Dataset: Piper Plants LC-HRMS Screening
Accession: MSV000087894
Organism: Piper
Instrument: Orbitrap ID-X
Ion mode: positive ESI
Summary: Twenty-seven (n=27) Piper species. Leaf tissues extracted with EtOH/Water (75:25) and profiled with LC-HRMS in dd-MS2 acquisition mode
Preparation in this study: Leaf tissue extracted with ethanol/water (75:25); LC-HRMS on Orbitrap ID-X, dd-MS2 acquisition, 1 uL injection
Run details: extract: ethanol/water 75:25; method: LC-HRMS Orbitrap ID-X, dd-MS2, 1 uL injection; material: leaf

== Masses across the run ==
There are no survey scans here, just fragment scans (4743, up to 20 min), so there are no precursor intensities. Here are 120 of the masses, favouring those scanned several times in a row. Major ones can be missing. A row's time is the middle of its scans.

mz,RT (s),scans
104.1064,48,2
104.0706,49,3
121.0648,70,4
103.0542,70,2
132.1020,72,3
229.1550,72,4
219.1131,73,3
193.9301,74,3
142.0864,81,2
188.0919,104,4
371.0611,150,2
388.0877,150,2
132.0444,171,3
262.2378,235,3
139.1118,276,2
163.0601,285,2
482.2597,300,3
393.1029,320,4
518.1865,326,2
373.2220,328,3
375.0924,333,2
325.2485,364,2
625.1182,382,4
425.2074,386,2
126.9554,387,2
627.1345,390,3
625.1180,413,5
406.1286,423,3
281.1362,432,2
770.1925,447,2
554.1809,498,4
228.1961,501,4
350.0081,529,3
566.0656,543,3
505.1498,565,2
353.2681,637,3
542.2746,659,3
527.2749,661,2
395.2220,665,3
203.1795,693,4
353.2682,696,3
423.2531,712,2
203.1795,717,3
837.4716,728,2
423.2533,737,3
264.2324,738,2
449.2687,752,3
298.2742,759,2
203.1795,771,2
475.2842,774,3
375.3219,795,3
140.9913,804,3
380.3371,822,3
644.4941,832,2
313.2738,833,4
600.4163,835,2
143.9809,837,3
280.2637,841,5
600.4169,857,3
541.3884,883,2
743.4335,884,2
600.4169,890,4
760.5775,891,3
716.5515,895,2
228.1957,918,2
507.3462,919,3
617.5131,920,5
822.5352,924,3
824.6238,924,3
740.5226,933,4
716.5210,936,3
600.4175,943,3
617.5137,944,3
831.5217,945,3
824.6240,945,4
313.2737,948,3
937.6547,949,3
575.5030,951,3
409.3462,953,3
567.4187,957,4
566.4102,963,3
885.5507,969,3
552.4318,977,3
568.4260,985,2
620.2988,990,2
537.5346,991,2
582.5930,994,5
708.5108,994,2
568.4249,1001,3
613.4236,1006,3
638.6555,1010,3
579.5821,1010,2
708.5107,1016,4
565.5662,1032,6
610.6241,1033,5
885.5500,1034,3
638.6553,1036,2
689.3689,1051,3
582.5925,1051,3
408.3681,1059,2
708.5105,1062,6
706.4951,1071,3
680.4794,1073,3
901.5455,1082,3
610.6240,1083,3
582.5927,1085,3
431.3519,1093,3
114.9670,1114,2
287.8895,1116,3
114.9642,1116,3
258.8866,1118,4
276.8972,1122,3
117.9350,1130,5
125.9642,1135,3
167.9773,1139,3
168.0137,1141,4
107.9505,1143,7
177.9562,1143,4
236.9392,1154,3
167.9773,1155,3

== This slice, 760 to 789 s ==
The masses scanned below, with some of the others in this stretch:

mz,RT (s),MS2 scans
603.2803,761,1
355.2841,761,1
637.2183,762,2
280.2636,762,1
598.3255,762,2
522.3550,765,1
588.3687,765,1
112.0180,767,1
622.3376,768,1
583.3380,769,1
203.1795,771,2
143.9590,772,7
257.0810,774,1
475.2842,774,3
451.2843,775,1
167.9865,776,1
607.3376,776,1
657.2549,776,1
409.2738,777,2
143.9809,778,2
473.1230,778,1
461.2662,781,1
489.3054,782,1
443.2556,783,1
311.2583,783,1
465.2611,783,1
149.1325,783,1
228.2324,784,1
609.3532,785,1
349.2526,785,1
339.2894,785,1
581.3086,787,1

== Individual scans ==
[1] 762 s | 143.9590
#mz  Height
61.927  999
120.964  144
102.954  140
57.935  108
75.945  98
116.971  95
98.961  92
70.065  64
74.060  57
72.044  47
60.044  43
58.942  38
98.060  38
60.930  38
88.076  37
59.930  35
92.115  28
Likely inorganic or metal-containing ion. Confidence 0.80.

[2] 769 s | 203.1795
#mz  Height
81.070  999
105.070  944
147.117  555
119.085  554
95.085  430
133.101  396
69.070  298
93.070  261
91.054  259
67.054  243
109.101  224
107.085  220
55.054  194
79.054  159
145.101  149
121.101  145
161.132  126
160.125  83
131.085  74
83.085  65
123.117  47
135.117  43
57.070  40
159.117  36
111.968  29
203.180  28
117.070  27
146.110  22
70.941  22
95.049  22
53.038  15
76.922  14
The ion is C15H23+. Confidence 1.00.
Peak formulas, by exact mass:
- m/z 55.054 C4H7+ loss of C11H16
- m/z 67.054 C5H7+ loss of C10H16
- m/z 69.070 C5H9+ loss of C10H14
- m/z 79.054 C6H7+ loss of C9H16
- m/z 81.070 C6H9+ loss of C9H14
- m/z 83.085 C6H11+ loss of C9H12
- m/z 91.054 C7H7+ loss of C8H16
- m/z 93.070 C7H9+ loss of C8H14
- m/z 95.085 C7H11+ loss of C8H12
- m/z 105.070 C8H9+ loss of C7H14
- m/z 107.085 C8H11+ loss of C7H12
- m/z 109.101 C8H13+ loss of C7H10
- m/z 119.085 C9H11+ loss of C6H12
- m/z 121.101 C9H13+ loss of C6H10
- m/z 123.117 C9H15+ loss of C6H8
- m/z 131.085 C10H11+ loss of C5H12
- m/z 133.101 C10H13+ loss of C5H10
- m/z 135.117 C10H15+ loss of C5H8
- m/z 145.101 C11H13+ loss of C4H10
- m/z 147.117 C11H15+ loss of C4H8
- m/z 161.132 C12H17+ loss of C3H6
- m/z 203.180 C15H23+ (precursor)

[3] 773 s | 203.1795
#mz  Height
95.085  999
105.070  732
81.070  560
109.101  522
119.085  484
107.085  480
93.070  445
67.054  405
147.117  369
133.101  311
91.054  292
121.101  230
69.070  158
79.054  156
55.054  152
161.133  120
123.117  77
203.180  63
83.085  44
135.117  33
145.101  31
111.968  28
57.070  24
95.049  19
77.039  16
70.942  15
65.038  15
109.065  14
The ion is C15H23+. Confidence 1.00.
Peak formulas, by exact mass:
- m/z 55.054 C4H7+ loss of C11H16
- m/z 67.054 C5H7+ loss of C10H16
- m/z 69.070 C5H9+ loss of C10H14
- m/z 79.054 C6H7+ loss of C9H16
- m/z 81.070 C6H9+ loss of C9H14
- m/z 83.085 C6H11+ loss of C9H12
- m/z 91.054 C7H7+ loss of C8H16
- m/z 93.070 C7H9+ loss of C8H14
- m/z 95.085 C7H11+ loss of C8H12
- m/z 105.070 C8H9+ loss of C7H14
- m/z 107.085 C8H11+ loss of C7H12
- m/z 109.101 C8H13+ loss of C7H10
- m/z 119.085 C9H11+ loss of C6H12
- m/z 121.101 C9H13+ loss of C6H10
- m/z 123.117 C9H15+ loss of C6H8
- m/z 133.101 C10H13+ loss of C5H10
- m/z 147.117 C11H15+ loss of C4H8
- m/z 161.133 C12H17+ loss of C3H6
- m/z 203.180 C15H23+ (precursor)

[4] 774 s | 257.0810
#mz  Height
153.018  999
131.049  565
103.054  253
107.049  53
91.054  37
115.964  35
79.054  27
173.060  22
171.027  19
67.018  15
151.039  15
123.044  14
[M+H]+ of Pinocembrin (C15H12O4); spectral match. O=C1CC(c2ccccc2)Oc2cc(O)cc(O)c21.
Peak formulas, by exact mass:
- m/z 67.018 C4H3O+ loss of C11H10O3
- m/z 79.054 C6H7+ from *c1ccccc1
- m/z 91.054 C7H7+ benzyl/tropylium
- m/z 103.054 C8H7+ loss of C7H6O4
- m/z 107.049 C7H7O+ loss of C8H6O3
- m/z 123.044 C7H7O2+ loss of C8H6O2
- m/z 131.049 C9H7O+ loss of C6H6O3
- m/z 151.039 C8H7O3+ loss of C7H6O
- m/z 153.018 C7H5O4+ loss of C8H8
- m/z 173.060 C11H9O2+ loss of C4H4O2

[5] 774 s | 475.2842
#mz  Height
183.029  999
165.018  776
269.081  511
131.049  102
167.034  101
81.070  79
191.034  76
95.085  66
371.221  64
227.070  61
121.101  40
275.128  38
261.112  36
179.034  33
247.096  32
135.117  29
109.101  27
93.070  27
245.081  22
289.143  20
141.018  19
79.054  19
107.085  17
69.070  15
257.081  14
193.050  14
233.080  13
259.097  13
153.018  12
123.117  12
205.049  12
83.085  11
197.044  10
Small ions: 95.085 C7H11+, 81.070 C6H9+. Candidate ion formulas, none certain: C23H43N2O6S+ 0.22.

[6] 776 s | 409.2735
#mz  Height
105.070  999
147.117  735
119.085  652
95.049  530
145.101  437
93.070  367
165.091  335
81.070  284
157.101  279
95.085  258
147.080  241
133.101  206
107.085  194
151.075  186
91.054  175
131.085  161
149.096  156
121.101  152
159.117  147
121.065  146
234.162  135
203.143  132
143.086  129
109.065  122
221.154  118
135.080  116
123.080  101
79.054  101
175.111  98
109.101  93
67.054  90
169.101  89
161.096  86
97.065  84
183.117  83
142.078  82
Likely formula C27H36O3 ([M+H]+, ion C27H37O3+). Confidence 0.81.
Peak formulas, by exact mass:
- m/z 67.054 C5H7+
- m/z 79.054 C6H7+
- m/z 81.070 C6H9+
- m/z 91.054 C7H7+
- m/z 93.070 C7H9+
- m/z 95.049 C6H7O+
- m/z 95.085 C7H11+
- m/z 97.065 C6H9O+
- m/z 105.070 C8H9+
- m/z 107.085 C8H11+
- m/z 109.065 C7H9O+
- m/z 109.101 C8H13+
- m/z 119.085 C9H11+
- m/z 121.065 C8H9O+
- m/z 121.101 C9H13+
- m/z 123.080 C8H11O+
- m/z 131.085 C10H11+
- m/z 133.101 C10H13+
- m/z 135.080 C9H11O+
- m/z 143.086 C11H11+
- m/z 145.101 C11H13+
- m/z 147.080 C10H11O+
- m/z 147.117 C11H15+
- m/z 149.096 C10H13O+
- m/z 151.075 C9H11O2+
- m/z 157.101 C12H13+
- m/z 159.117 C12H15+
- m/z 161.096 C11H13O+
- m/z 165.091 C10H13O2+
- m/z 169.101 C13H13+
- m/z 175.111 C12H15O+
- m/z 183.117 C14H15+
- m/z 203.143 C14H19O+
- m/z 221.154 C14H21O2+ loss of C13H16O
- m/z 234.162 C15H22O2+•
Possible structures for C27H36O3 [M+H]+ (probability):
- Apo-10'-violaxanthal, CC(C=CC=O)=CC=CC=C(C)C=CC=C(C)C=CC12OC1(C)CC(O)CC2(C)C (0.23)
- CC(C=CC=O)=CC=CC=C(C)C=CC=C(C)C1C=C2C(C)(C)CC(O)CC2(C)O1 (in silico) (0.05)
- CC(=O)CCCC(C)(C)C(=O)C=CC(C)=CC=CC(C)=CC=CC=C(C)C=CC=O (0.03)
- none of these (0.69)

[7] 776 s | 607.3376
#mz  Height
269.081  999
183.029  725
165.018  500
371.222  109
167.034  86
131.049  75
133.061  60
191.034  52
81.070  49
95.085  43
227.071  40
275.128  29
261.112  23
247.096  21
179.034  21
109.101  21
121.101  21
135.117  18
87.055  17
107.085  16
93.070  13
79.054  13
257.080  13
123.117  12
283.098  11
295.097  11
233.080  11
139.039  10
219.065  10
Candidate ion formulas, none certain: C35H47N2O7+ 0.25.

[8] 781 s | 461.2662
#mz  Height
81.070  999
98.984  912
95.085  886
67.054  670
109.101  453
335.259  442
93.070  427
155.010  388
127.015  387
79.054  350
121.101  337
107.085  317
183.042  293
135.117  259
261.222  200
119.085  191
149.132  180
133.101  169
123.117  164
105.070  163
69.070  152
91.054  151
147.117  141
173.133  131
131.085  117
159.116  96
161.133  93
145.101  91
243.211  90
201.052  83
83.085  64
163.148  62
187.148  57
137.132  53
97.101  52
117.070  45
Likely formula C23H41O7P ([M+H]+, ion C23H42O7P+). Confidence 0.98. Class: Glycerophospholipids.
Peak formulas, by exact mass:
- m/z 67.054 C5H7+
- m/z 69.070 C5H9+
- m/z 79.054 C6H7+
- m/z 81.070 C6H9+
- m/z 83.085 C6H11+
- m/z 91.054 C7H7+
- m/z 93.070 C7H9+
- m/z 95.085 C7H11+
- m/z 97.101 C7H13+
- m/z 98.984 H4O4P+
- m/z 105.070 C8H9+
- m/z 107.085 C8H11+
- m/z 109.101 C8H13+
- m/z 117.070 C9H9+
- m/z 119.085 C9H11+
- m/z 121.101 C9H13+
- m/z 123.117 C9H15+
- m/z 127.015 C2H8O4P+
- m/z 131.085 C10H11+
- m/z 133.101 C10H13+
- m/z 135.117 C10H15+
- m/z 137.132 C10H17+
- m/z 145.101 C11H13+
- m/z 147.117 C11H15+
- m/z 149.132 C11H17+
- m/z 155.010 C3H8O5P+
- m/z 159.116 C12H15+
- m/z 161.133 C12H17+
- m/z 163.148 C12H19+
- m/z 173.133 C13H17+
- m/z 183.042 C5H12O5P+
- m/z 187.148 C14H19+
- m/z 201.052 C5H14O6P+
- m/z 243.211 C18H27+
- m/z 261.222 C18H29O+
- m/z 335.259 C21H35O3+ loss of C2H7O4P
Possible structures for C23H41O7P [M+H]+ (probability):
- CCC=CCC=CCC=CCCCCCCCC(=O)OCC(O)COP(=O)(O)OCC (0.43)
- CCC=CCC=CCC=CCCCCCCCC(=O)OC(CO)COP(=O)(O)OCC (in silico) (0.04)
- none of these (0.53)

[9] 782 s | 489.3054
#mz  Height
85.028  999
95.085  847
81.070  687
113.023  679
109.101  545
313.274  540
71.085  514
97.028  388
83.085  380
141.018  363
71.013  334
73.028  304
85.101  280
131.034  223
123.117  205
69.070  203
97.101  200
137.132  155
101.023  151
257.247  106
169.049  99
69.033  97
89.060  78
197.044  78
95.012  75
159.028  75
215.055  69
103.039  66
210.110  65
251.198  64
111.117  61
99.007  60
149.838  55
Tentative composition C25H45O9+. Confidence 0.81.
Peak formulas, by exact mass:
- m/z 69.033 C4H5O+
- m/z 69.070 C5H9+
- m/z 71.013 C3H3O2+
- m/z 71.085 C5H11+
- m/z 73.028 C3H5O2+
- m/z 81.070 C6H9+
- m/z 83.085 C6H11+
- m/z 85.028 C4H5O2+
- m/z 85.101 C6H13+
- m/z 89.060 C4H9O2+
- m/z 95.012 C5H3O2+
- m/z 95.085 C7H11+
- m/z 97.028 C5H5O2+
- m/z 97.101 C7H13+
- m/z 99.007 C4H3O3+
- m/z 101.023 C4H5O3+
- m/z 103.039 C4H7O3+
- m/z 109.101 C8H13+
- m/z 111.117 C8H15+
- m/z 113.023 C5H5O3+
- m/z 123.117 C9H15+
- m/z 131.034 C5H7O4+
- m/z 137.132 C10H17+
- m/z 141.018 C6H5O4+
- m/z 159.028 C6H7O5+
- m/z 169.049 C8H9O4+
- m/z 197.044 C9H9O5+
- m/z 215.055 C9H11O6+
- m/z 257.247 C16H33O2+
- m/z 313.274 C19H37O3+ loss of C6H8O6

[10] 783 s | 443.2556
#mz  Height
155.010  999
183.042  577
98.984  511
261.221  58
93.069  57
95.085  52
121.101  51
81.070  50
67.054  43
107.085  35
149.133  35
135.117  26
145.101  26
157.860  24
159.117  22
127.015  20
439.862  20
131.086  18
Appears at about the same time as scan 8, and together they fit one molecule, C23H41O7P, as [M+H]+ there and [M+H-H2O]+ here. That would make the ion C23H40O6P+.
Peak formulas, by exact mass:
- m/z 67.054 C5H7+
- m/z 81.070 C6H9+
- m/z 93.069 C7H9+
- m/z 95.085 C7H11+
- m/z 98.984 H4O4P+
- m/z 121.101 C9H13+
- m/z 155.010 C3H8O5P+
- m/z 183.042 C5H12O5P+
- m/z 261.221 C18H29O+ loss of C5H11O5P

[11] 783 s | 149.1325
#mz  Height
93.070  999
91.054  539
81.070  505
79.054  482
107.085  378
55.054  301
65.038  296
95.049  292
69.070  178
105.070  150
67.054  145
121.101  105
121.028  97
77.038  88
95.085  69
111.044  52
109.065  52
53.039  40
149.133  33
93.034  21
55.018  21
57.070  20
The ion is C11H17+. Confidence 1.00.
Peak formulas, by exact mass:
- m/z 55.054 C4H7+ loss of C7H10
- m/z 65.038 C5H5+ loss of C6H12
- m/z 67.054 C5H7+ loss of C6H10
- m/z 69.070 C5H9+ loss of C6H8
- m/z 77.038 C6H5+ loss of C5H12
- m/z 79.054 C6H7+ loss of C5H10
- m/z 81.070 C6H9+ loss of C5H8
- m/z 91.054 C7H7+ loss of C4H10
- m/z 93.070 C7H9+ loss of C4H8
- m/z 95.085 C7H11+ loss of C4H6
- m/z 105.070 C8H9+ loss of C3H8
- m/z 107.085 C8H11+ loss of C3H6
- m/z 121.101 C9H13+ loss of C2H4
- m/z 149.133 C11H17+ (precursor)

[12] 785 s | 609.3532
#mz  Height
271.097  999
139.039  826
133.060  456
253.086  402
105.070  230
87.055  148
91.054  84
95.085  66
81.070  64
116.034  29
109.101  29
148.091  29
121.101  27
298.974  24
Small ions: 139.039 C7H7O3+, 105.070 C8H9+, 95.085 C7H11+, 91.054 C7H7+, 87.055 C3H7N2O+, 81.070 C6H9+. Candidate ion formulas, none certain: C35H49N2O7+ 0.49.

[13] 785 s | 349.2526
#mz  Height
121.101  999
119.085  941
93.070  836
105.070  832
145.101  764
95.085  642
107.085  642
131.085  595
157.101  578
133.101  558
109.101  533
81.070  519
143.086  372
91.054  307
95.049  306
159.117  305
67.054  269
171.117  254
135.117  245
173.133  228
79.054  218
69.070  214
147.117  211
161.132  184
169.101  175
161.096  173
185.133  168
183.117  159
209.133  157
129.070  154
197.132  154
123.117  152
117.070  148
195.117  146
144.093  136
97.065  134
The ion is C25H33O+. Confidence 0.91.
Peak formulas, by exact mass:
- m/z 67.054 C5H7+
- m/z 69.070 C5H9+
- m/z 79.054 C6H7+
- m/z 81.070 C6H9+
- m/z 91.054 C7H7+
- m/z 93.070 C7H9+
- m/z 95.049 C6H7O+
- m/z 95.085 C7H11+
- m/z 97.065 C6H9O+
- m/z 105.070 C8H9+
- m/z 107.085 C8H11+
- m/z 109.101 C8H13+
- m/z 117.070 C9H9+
- m/z 119.085 C9H11+
- m/z 121.101 C9H13+
- m/z 123.117 C9H15+
- m/z 129.070 C10H9+
- m/z 131.085 C10H11+
- m/z 133.101 C10H13+
- m/z 135.117 C10H15+
- m/z 143.086 C11H11+
- m/z 144.093 C11H12+•
- m/z 145.101 C11H13+
- m/z 147.117 C11H15+
- m/z 157.101 C12H13+ loss of C13H20O
- m/z 159.117 C12H15+ loss of C13H18O
- m/z 161.096 C11H13O+ loss of C14H20
- m/z 161.132 C12H17+ loss of C13H16O
- m/z 169.101 C13H13+ loss of C12H20O
- m/z 171.117 C13H15+ loss of C12H18O
- m/z 173.133 C13H17+ loss of C12H16O
- m/z 183.117 C14H15+ loss of C11H18O
- m/z 185.133 C14H17+ loss of C11H16O
- m/z 195.117 C15H15+ loss of C10H18O
- m/z 197.132 C15H17+ loss of C10H16O
- m/z 209.133 C16H17+ loss of C9H16O
Possible structures (probability):
- CC(C=O)=CC=CC=C(C)C=CC=C(C)C=CC1C(C)=CC(O)CC1(C)C as [M+H-H2O]+ (0.09)
- CC(C=O)=CC=CC=C(C)C=CC=C(C)C=CC1C(C)=CC=CC1(C)C as [M+H]+ (in silico) (0.04)
- CC(C)=CC=CC(C)=CC=CC(C)=CC=CC=C(C)C=CC=C(C)C=O as [M+H]+ (in silico) (0.03)
- none of these (0.84)

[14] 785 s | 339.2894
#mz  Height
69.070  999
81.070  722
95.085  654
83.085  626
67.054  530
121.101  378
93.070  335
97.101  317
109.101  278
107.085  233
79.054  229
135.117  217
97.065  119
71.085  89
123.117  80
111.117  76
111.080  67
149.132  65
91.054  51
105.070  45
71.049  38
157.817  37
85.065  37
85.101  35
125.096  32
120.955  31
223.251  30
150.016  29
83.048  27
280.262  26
The ion is C21H39O3+. Confidence 1.00. Class: Glycerolipids.
Peak formulas, by exact mass:
- m/z 67.054 C5H7+
- m/z 69.070 C5H9+
- m/z 71.085 C5H11+
- m/z 79.054 C6H7+
- m/z 81.070 C6H9+
- m/z 83.085 C6H11+
- m/z 91.054 C7H7+
- m/z 93.070 C7H9+
- m/z 95.085 C7H11+
- m/z 97.065 C6H9O+
- m/z 97.101 C7H13+
- m/z 105.070 C8H9+
- m/z 107.085 C8H11+
- m/z 109.101 C8H13+
- m/z 111.080 C7H11O+
- m/z 111.117 C8H15+
- m/z 121.101 C9H13+
- m/z 123.117 C9H15+
- m/z 135.117 C10H15+
- m/z 149.132 C11H17+ loss of C10H22O3

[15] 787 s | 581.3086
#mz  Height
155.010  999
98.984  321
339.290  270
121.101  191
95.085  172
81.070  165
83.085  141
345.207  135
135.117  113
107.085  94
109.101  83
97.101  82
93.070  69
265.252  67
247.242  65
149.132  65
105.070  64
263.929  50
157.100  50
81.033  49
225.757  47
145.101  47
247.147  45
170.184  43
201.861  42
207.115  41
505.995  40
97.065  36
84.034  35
Tentatively the lipid LPI 18:1 (C27H51O12P, [M+H-H2O]+). Confidence 0.53.
Peak formulas, by exact mass:
- m/z 81.033 C5H5O+
- m/z 81.070 C6H9+
- m/z 83.085 C6H11+
- m/z 93.070 C7H9+
- m/z 95.085 C7H11+
- m/z 97.101 C7H13+
- m/z 98.984 H4O4P+
- m/z 105.070 C8H9+
- m/z 107.085 C8H11+
- m/z 109.101 C8H13+
- m/z 121.101 C9H13+
- m/z 135.117 C10H15+
- m/z 145.101 C11H13+
- m/z 149.132 C11H17+
- m/z 155.010 C3H8O5P+
- m/z 157.100 C12H13+
- m/z 207.115 C9H20O3P+
- m/z 247.147 C19H19+
- m/z 247.242 C18H31+
- m/z 265.252 C18H33O+
- m/z 339.290 C21H39O3+

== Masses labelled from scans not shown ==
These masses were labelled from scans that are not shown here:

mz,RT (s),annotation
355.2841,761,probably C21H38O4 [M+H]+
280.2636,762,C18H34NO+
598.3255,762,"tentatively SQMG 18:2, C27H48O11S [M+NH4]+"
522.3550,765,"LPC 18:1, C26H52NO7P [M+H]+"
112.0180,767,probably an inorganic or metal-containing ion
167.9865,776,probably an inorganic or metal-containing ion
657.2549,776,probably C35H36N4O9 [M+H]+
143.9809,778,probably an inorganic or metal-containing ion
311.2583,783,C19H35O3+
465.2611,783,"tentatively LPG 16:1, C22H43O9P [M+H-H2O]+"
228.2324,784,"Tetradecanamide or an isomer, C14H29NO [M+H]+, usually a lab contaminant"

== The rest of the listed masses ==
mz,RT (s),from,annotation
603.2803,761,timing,probably [M+Na]+ of the molecule that gives 598.3255 (tentatively SQMG 18:2)
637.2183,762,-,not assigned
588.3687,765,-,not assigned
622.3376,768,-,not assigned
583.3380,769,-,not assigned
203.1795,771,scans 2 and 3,C15H23+
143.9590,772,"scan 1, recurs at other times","probably an inorganic or metal-containing ion (perhaps background, or a peak's tail)"
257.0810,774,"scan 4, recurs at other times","putatively Pinocembrin, C15H12O4 [M+H]+ (perhaps background, or a peak's tail)"
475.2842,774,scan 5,not assigned
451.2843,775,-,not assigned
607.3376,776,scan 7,not assigned
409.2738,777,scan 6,probably C27H36O3 [M+H]+
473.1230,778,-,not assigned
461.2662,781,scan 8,probably C23H41O7P [M+H]+
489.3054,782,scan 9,tentatively C25H45O9+
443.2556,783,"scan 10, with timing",probably [M+H-H2O]+ of the molecule that gives 461.2662 (C23H41O7P)
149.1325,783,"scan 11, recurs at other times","C11H17+ (perhaps background, or a peak's tail)"
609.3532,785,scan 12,not assigned
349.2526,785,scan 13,C25H33O+
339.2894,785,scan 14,C21H39O3+
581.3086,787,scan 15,"tentatively LPI 18:1, C27H51O12P [M+H-H2O]+"

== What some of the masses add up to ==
- At 762 s, 2 masses probably come from one molecule, tentatively SQMG 18:2 (C27H48O11S): 598.3255 [M+NH4]+ and 603.2803 [M+Na]+.
- At 781 s, 2 masses probably come from one molecule, C23H41O7P: 461.2662 [M+H]+ and 443.2556 [M+H-H2O]+.